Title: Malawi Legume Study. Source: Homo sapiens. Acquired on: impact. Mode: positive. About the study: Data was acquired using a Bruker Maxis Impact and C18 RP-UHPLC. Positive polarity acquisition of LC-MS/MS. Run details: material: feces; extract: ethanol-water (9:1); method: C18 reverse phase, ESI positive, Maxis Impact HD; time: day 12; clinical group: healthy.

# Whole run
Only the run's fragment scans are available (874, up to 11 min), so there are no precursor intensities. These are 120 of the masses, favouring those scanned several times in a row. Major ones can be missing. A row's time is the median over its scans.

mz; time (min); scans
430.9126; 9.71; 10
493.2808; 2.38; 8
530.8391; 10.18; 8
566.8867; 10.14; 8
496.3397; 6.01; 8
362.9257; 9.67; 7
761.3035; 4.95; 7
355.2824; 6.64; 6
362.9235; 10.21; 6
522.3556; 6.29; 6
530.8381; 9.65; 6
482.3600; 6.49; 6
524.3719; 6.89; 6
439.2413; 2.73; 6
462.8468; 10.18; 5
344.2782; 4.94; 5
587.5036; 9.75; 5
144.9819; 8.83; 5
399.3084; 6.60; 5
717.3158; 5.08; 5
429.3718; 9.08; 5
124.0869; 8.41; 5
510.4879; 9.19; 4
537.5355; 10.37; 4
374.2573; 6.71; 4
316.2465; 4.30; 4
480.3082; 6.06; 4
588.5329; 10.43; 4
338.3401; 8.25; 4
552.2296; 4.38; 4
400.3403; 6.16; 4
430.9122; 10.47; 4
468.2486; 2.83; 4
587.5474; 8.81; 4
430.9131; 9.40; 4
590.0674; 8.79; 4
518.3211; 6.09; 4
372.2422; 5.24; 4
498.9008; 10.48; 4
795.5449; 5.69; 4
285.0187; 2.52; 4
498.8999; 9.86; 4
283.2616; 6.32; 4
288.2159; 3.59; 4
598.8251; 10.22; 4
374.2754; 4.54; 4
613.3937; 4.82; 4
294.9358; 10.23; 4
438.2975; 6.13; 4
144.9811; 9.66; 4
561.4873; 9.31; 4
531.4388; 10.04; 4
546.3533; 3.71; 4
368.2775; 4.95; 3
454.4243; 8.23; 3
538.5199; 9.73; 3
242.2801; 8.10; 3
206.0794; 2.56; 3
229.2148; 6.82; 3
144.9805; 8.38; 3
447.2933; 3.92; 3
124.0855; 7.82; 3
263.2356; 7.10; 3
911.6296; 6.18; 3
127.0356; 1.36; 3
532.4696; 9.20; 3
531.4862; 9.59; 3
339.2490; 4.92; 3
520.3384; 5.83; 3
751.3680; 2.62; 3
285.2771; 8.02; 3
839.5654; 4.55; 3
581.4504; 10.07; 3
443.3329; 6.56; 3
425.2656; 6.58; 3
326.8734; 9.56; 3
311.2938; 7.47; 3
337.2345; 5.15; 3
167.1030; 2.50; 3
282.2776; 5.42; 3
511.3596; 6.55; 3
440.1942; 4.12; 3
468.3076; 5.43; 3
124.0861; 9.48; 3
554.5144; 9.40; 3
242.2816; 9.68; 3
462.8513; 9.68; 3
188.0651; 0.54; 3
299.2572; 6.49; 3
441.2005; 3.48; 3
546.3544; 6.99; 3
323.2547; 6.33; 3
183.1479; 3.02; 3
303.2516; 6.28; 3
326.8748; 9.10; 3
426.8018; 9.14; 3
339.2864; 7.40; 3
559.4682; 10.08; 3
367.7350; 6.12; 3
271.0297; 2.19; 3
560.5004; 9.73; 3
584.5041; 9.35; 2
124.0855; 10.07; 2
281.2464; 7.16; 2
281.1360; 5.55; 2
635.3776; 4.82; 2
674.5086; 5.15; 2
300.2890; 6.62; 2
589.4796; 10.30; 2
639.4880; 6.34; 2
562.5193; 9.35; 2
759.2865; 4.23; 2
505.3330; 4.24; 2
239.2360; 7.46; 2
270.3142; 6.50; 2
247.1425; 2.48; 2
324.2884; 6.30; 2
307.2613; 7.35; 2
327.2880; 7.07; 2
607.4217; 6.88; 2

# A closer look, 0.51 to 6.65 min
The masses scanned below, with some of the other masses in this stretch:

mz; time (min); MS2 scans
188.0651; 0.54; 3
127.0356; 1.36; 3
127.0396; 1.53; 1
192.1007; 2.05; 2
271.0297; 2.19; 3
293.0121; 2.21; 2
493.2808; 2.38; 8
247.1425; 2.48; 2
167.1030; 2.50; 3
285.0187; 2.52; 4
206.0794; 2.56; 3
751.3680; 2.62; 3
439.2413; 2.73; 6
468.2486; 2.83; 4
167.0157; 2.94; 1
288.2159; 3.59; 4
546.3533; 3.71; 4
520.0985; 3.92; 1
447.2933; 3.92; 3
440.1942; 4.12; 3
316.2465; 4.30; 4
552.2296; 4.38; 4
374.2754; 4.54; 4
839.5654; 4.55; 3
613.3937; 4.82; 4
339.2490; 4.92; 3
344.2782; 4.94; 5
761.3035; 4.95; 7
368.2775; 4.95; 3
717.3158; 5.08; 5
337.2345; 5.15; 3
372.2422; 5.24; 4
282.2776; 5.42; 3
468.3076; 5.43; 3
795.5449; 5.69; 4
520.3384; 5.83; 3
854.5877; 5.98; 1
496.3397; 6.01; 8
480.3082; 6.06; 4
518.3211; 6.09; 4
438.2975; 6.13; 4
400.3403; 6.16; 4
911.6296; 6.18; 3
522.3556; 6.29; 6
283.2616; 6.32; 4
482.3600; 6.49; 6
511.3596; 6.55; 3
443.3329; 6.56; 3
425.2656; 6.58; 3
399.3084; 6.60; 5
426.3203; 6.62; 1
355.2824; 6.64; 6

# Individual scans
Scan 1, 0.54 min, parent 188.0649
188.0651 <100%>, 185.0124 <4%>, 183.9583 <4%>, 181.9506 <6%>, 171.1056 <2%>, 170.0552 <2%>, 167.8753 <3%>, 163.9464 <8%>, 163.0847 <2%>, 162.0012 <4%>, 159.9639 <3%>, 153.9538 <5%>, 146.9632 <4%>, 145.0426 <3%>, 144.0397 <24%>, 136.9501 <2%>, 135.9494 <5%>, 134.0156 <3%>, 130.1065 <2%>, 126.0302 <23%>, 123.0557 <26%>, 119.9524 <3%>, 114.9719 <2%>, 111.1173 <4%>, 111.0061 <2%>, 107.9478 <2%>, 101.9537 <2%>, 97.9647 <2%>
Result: Ion formula probably C6H10N3O4+. This scan alone may not settle the call.

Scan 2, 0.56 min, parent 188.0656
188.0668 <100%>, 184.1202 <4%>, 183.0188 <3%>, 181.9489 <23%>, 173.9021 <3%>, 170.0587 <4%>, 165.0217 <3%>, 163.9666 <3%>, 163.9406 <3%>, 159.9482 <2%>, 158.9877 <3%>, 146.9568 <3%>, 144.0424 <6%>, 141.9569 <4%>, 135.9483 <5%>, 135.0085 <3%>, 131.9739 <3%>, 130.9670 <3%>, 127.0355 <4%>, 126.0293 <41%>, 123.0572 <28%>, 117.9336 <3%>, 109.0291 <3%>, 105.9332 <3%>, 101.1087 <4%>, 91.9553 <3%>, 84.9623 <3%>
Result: Likely formula C6H9N3O4 ([M+H]+, ion C6H10N3O4+).

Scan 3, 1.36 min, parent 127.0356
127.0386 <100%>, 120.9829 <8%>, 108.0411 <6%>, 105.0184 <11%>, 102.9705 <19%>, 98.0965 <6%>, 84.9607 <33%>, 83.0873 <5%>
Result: Likely inorganic or metal-containing ion. This scan alone may not settle the call. Estimated probability 0.69.

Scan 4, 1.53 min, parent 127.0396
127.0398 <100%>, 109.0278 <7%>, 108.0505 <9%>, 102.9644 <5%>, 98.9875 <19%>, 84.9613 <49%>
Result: Likely inorganic or metal-containing ion. This scan alone may not settle the call. Estimated probability 0.68.

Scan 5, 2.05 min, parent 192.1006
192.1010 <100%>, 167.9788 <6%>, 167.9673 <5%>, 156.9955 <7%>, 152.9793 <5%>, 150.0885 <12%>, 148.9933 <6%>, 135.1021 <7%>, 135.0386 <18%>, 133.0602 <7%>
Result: The ion is C11H14NO2+. This scan alone may not settle the call.

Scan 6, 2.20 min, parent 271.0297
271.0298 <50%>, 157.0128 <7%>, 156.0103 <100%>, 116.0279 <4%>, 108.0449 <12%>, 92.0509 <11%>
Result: sulfamethizole, C9H10N4O2S2, [M+H]+, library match (level 2). SMILES Cc1nnc(NS(=O)(=O)c2ccc(N)cc2)s1. Compound class: Benzene and substituted derivatives.
Annotated peaks: 271.0298 = C9H11N4O2S2+ precursor | 156.0103 = C6H6NO2S+ | 116.0279 = C3H6N3S+ | 108.0449 = C6H6NO+

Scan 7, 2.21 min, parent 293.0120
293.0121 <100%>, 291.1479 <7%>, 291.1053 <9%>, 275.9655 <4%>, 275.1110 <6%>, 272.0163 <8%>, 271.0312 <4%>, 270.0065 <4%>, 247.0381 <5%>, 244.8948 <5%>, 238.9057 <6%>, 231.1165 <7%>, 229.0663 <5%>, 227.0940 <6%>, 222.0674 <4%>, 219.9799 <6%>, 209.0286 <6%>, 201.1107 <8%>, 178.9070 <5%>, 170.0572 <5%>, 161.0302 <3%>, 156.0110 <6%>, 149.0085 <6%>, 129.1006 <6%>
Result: Comes out with scan 6, and the two masses fit one molecule, C9H10N4O2S2, as [M+H]+ there and [M+Na]+ here. That would make the ion C9H10N4NaO2S2+.

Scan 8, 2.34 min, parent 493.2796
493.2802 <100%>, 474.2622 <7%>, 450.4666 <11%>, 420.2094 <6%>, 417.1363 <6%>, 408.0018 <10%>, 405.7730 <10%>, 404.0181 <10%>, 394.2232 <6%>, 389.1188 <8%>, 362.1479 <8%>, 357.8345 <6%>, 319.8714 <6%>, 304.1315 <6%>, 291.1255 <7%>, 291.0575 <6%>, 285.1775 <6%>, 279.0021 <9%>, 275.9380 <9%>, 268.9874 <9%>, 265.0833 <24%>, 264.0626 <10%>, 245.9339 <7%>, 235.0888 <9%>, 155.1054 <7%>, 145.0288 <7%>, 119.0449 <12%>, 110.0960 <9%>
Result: Ion formula probably C28H37N4O4+. This scan alone may not settle the call.

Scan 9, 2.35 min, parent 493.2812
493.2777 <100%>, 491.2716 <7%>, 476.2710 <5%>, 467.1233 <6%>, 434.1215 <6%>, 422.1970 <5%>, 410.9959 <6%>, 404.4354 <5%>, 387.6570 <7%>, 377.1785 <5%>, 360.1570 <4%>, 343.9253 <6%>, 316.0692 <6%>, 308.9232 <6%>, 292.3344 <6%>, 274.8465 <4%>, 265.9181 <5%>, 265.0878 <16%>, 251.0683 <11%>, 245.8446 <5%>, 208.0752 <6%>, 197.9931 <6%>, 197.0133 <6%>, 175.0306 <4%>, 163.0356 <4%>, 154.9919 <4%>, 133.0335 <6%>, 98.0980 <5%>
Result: Ion formula probably C28H37N4O4+. This scan alone may not settle the call.

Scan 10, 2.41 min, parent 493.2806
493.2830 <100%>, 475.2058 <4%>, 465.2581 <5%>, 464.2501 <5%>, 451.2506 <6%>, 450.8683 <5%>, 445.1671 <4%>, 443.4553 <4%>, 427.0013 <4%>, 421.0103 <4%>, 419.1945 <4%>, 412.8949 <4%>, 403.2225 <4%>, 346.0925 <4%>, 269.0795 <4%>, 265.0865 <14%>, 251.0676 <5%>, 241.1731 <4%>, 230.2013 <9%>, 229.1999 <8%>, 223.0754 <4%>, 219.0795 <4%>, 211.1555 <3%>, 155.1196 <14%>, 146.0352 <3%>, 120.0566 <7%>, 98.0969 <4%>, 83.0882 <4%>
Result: Ion formula probably C28H37N4O4+. This scan alone may not settle the call.

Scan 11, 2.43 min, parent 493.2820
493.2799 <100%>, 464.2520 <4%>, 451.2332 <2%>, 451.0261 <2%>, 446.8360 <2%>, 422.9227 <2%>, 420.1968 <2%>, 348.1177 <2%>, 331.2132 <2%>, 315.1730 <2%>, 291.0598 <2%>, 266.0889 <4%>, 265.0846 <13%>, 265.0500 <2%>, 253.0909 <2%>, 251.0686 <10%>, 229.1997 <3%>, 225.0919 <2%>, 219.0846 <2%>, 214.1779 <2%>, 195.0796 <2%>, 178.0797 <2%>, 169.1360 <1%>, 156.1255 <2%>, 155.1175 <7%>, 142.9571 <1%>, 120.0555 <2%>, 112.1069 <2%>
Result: Ion formula probably C28H37N4O4+. This scan alone may not settle the call. Estimated probability 0.73.
Annotated peaks: 493.2799 = C28H37N4O4+ precursor | 464.2520 = C27H34N3O4+ | 451.2332 = C25H31N4O4+ | 315.1730 = C23H23O+ | 265.0846 = C17H13O3+ | 253.0909 = C10H13N4O4+ | 251.0686 = C16H11O3+ | 225.0919 = C15H13O2+ | 195.0796 = C14H11O+ | 155.1175 = C8H15N2O+ | 120.0555 = C6H6N3+
Candidates for C28H36N4O4 [M+H]+, with the chance of each: 0.26 O=C1C2c3cc(ccc3OC2c2ccc(O)cc2)C2CC(O)=NCCCN1CCCCNCCCN2 | 0.08 O=C1CC2NCCCNCCCCN(CCCN1)C(=O)C1c3c(cccc32)OC1c1ccc(O)cc1 | 0.04 O=C1CC2NCCCNCCCCN(CCCN1)C(=O)C=Cc1ccc(O)c(c1)Oc1ccc2cc1 | 0.62 other

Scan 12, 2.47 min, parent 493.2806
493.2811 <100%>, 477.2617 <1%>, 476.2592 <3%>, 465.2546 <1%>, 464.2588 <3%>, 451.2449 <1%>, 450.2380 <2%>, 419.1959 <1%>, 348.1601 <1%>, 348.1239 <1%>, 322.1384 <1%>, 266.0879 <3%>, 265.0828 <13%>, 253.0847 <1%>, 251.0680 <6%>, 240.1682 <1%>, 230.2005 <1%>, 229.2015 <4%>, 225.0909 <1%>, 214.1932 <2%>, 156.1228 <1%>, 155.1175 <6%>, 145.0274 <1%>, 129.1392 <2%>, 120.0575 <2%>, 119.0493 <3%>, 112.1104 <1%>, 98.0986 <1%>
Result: [M+H]+ of C28H36N4O4; a weak lead is O=C1C2c3cc(ccc3OC2c2ccc(O)cc2)C2CC(O)=NCCCN1CCCCNCCCN2 or something close to it. Estimated probability 0.51.
Annotated peaks: 493.2811 = C28H37N4O4+ precursor | 450.2380 = C26H32N3O4+ | 419.1959 = C25H27N2O4+ | 348.1601 = C22H22NO3+ | 348.1239 = C21H18NO4+ | 265.0828 = C15H11N3O2+• | 253.0847 = C16H13O3+ | 229.2015 = C11H25N4O+ | 225.0909 = C15H13O2+ | 155.1175 = C8H15N2O+ | 145.0274 = C9H5O2+ | 129.1392 = C7H17N2+ | 120.0575 = C8H8O+• | 119.0493 = C8H7O+
Candidates for C28H36N4O4 [M+H]+, with the chance of each: 0.35 O=C1C2c3cc(ccc3OC2c2ccc(O)cc2)C2CC(O)=NCCCN1CCCCNCCCN2 | 0.12 O=C1CC2NCCCNCCCCN(CCCN1)C(=O)C=Cc1ccc(O)c(c1)Oc1ccc2cc1 | 0.11 O=C1CC2NCCCNCCCCN(CCCN1)C(=O)C1c3c(cccc32)OC1c1ccc(O)cc1 | 0.06 O=C1CC2NCCCCNCCCN(CCCN1)C(=O)C1c3cc2ccc3OC1c1ccc(O)cc1 | 0.36 other

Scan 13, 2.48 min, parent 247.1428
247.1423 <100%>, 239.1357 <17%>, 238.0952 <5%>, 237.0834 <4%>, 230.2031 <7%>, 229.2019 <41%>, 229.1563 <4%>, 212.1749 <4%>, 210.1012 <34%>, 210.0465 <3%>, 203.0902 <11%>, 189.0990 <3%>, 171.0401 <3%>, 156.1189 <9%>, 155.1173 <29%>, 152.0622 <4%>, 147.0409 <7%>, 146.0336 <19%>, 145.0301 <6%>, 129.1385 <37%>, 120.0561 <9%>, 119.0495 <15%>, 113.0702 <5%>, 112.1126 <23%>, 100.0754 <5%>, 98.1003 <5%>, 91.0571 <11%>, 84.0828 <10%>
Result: Ion formula probably C14H19N2O2+. This scan alone may not settle the call.

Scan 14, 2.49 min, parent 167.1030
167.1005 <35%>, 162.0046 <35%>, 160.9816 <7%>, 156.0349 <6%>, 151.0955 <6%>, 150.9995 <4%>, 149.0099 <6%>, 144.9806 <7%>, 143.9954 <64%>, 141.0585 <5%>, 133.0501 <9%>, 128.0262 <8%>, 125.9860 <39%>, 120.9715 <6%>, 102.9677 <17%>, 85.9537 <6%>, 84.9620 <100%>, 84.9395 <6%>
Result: Likely inorganic or metal-containing ion. This scan alone may not settle the call. Estimated probability 0.55.

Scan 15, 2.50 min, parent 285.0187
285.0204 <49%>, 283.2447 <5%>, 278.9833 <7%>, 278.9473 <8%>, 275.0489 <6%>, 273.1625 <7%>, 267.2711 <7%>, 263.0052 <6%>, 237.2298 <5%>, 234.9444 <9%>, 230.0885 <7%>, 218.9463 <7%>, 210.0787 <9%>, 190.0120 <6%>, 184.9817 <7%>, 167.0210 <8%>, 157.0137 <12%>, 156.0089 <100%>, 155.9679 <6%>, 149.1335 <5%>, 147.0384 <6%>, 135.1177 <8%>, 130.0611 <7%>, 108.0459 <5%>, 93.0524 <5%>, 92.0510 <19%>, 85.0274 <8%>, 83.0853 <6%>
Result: Tentatively Sulfachloropyridazine, Nc1ccc(S(=O)(=O)Nc2ccc(Cl)nn2)cc1 (C10H9ClN4O2S, [M+H]+). Estimated probability 0.56.
Annotated peaks: 285.0204 = C10H10ClN4O2S+ precursor | 184.9817 = C8H6ClOS+ | 130.0611 = C4H8N3O2+ | 85.0274 = C4H5O2+
Candidates for C10H9ClN4O2S [M+H]+, with the chance of each: 0.56 Sulfachloropyridazine, Nc1ccc(S(=O)(=O)Nc2ccc(Cl)nn2)cc1 | 0.26 Sulfaclozine, Nc1ccc(S(=O)(=O)Nc2cncc(Cl)n2)cc1 | 0.18 other

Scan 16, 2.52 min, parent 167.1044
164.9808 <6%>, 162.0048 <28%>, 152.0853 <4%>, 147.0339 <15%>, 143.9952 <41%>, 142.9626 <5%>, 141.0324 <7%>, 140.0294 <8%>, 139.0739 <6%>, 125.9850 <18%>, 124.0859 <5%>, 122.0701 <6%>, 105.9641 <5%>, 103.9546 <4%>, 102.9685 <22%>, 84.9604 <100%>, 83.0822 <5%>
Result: Likely inorganic or metal-containing ion. This scan alone may not settle the call. Estimated probability 0.74.

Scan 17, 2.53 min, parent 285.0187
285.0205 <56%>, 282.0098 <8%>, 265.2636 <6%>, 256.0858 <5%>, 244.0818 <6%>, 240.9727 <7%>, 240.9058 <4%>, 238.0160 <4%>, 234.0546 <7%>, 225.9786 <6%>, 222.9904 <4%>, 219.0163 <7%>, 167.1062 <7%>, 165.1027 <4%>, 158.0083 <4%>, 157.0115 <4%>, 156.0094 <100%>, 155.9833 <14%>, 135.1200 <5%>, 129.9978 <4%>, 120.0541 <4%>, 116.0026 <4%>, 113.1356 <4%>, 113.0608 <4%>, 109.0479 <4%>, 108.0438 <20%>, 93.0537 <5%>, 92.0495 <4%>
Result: Tentatively Sulfachloropyridazine, Nc1ccc(S(=O)(=O)Nc2ccc(Cl)nn2)cc1 (C10H9ClN4O2S, [M+H]+). Estimated probability 0.56. Likely class: Benzene and substituted derivatives.
Annotated peaks: 285.0205 = C10H10ClN4O2S+ precursor | 156.0094 = C4H4N4OS+• | 155.9833 = C6H3ClNO2+ | 108.0438 = C6H6NO+ | 92.0495 = C6H6N+
Candidates for C10H9ClN4O2S [M+H]+, with the chance of each: 0.56 Sulfachloropyridazine, Nc1ccc(S(=O)(=O)Nc2ccc(Cl)nn2)cc1 | 0.36 Sulfaclozine, Nc1ccc(S(=O)(=O)Nc2cncc(Cl)n2)cc1 | 0.03 sulfachlorpyrazine, Nc1ccc(S(=O)(=O)Nc2cnc(Cl)cn2)cc1 | 0.05 other

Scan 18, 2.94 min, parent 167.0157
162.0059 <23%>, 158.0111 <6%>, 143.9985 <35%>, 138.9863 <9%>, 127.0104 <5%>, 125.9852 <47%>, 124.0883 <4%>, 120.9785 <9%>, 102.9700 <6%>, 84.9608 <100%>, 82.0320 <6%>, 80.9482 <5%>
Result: Probably not a sample metabolite as such: manganese adduct ion, MnC6H10NO+. Estimated probability 0.63.

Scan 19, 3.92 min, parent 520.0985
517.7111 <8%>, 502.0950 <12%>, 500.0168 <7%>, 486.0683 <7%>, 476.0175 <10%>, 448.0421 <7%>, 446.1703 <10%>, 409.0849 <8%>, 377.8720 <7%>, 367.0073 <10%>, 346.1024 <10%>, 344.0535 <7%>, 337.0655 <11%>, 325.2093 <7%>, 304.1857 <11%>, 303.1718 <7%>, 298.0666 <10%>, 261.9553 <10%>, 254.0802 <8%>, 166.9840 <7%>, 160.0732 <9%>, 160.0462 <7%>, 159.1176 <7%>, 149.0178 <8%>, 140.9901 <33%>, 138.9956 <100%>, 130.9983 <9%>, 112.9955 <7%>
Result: Ion formula probably C24H23ClNO10+.

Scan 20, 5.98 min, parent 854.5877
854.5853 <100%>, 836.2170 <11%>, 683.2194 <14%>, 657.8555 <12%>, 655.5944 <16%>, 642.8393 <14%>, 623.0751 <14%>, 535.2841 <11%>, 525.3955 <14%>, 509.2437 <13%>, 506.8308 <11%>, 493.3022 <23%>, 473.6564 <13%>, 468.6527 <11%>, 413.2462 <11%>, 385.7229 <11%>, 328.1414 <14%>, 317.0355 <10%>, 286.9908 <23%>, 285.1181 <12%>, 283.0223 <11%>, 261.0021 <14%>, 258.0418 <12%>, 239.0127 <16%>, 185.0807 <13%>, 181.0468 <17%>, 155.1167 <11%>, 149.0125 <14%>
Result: Ion formula probably C45H86NNaO10P+. This ion alone may not settle the call.

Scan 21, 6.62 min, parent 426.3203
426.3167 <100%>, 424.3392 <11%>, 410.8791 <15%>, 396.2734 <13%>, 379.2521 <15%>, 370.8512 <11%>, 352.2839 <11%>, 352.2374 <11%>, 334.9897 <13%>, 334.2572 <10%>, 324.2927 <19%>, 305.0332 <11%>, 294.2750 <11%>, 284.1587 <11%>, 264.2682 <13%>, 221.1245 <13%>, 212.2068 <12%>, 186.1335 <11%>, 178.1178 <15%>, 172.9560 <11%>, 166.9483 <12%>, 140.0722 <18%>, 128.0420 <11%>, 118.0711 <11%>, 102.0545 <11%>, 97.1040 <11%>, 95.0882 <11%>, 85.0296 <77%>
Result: Ion formula probably C24H44NO5+.

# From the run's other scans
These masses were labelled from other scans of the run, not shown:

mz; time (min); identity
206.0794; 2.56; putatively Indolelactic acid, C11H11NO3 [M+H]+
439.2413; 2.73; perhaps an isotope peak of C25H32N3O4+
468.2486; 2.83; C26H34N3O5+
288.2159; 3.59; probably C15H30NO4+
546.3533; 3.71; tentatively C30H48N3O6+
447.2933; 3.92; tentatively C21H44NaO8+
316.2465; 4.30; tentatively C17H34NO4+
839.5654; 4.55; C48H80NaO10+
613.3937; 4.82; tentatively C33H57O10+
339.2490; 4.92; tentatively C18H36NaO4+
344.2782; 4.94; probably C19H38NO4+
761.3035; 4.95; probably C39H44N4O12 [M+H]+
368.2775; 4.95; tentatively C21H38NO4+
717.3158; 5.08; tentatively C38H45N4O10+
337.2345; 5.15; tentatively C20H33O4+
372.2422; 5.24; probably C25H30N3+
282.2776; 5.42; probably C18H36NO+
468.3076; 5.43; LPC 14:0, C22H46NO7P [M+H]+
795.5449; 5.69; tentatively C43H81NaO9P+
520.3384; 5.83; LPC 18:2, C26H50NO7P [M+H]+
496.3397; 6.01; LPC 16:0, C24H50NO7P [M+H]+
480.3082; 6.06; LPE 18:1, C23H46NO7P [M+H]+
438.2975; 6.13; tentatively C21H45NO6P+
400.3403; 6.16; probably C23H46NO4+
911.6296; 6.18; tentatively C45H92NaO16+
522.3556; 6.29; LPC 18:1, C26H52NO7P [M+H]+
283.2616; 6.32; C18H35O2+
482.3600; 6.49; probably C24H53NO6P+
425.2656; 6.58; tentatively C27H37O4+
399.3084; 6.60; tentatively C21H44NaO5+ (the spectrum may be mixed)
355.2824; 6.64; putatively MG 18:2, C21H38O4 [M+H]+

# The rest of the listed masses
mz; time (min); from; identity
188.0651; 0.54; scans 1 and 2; probably C6H9N3O4 [M+H]+
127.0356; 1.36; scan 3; probably an inorganic or metal-containing ion
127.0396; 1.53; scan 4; probably an inorganic or metal-containing ion
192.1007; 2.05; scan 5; probably C11H14NO2+
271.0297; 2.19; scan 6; putatively sulfamethizole, C9H10N4O2S2 [M+H]+, often an added standard
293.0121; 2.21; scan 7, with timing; probably [M+Na]+ of the molecule that gives 271.0297 (putatively sulfamethizole), often an added standard
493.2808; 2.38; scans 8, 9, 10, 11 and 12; tentatively O=C1C2c3cc(ccc3OC2c2ccc(O)cc2)C2CC(O)=NCCCN1CCCCNCCCN2 or an isomer, C28H36N4O4 [M+H]+
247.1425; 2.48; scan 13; tentatively C14H19N2O2+
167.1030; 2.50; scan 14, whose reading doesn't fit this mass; unassigned
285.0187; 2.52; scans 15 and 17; tentatively Sulfachloropyridazine, C10H9ClN4O2S [M+H]+, often an added standard
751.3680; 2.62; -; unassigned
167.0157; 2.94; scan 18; probably a manganese adduct ion
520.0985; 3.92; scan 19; tentatively C24H23ClNO10+
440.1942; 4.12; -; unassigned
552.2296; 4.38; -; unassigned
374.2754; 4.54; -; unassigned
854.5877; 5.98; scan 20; tentatively C45H86NNaO10P+
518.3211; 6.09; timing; probably [M+Na]+ of the molecule that gives 496.3397 (LPC 16:0)
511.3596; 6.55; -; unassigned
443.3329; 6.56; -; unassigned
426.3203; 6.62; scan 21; tentatively C24H44NO5+

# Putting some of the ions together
- At 2.19 min, 2 masses probably come from one molecule, putatively sulfamethizole (C9H10N4O2S2), often an added standard: 271.0297 [M+H]+ and 293.0121 [M+Na]+.
- At 6.01 min, 2 masses probably come from one molecule, LPC 16:0 (C24H50NO7P): 496.3397 [M+H]+ and 518.3211 [M+Na]+.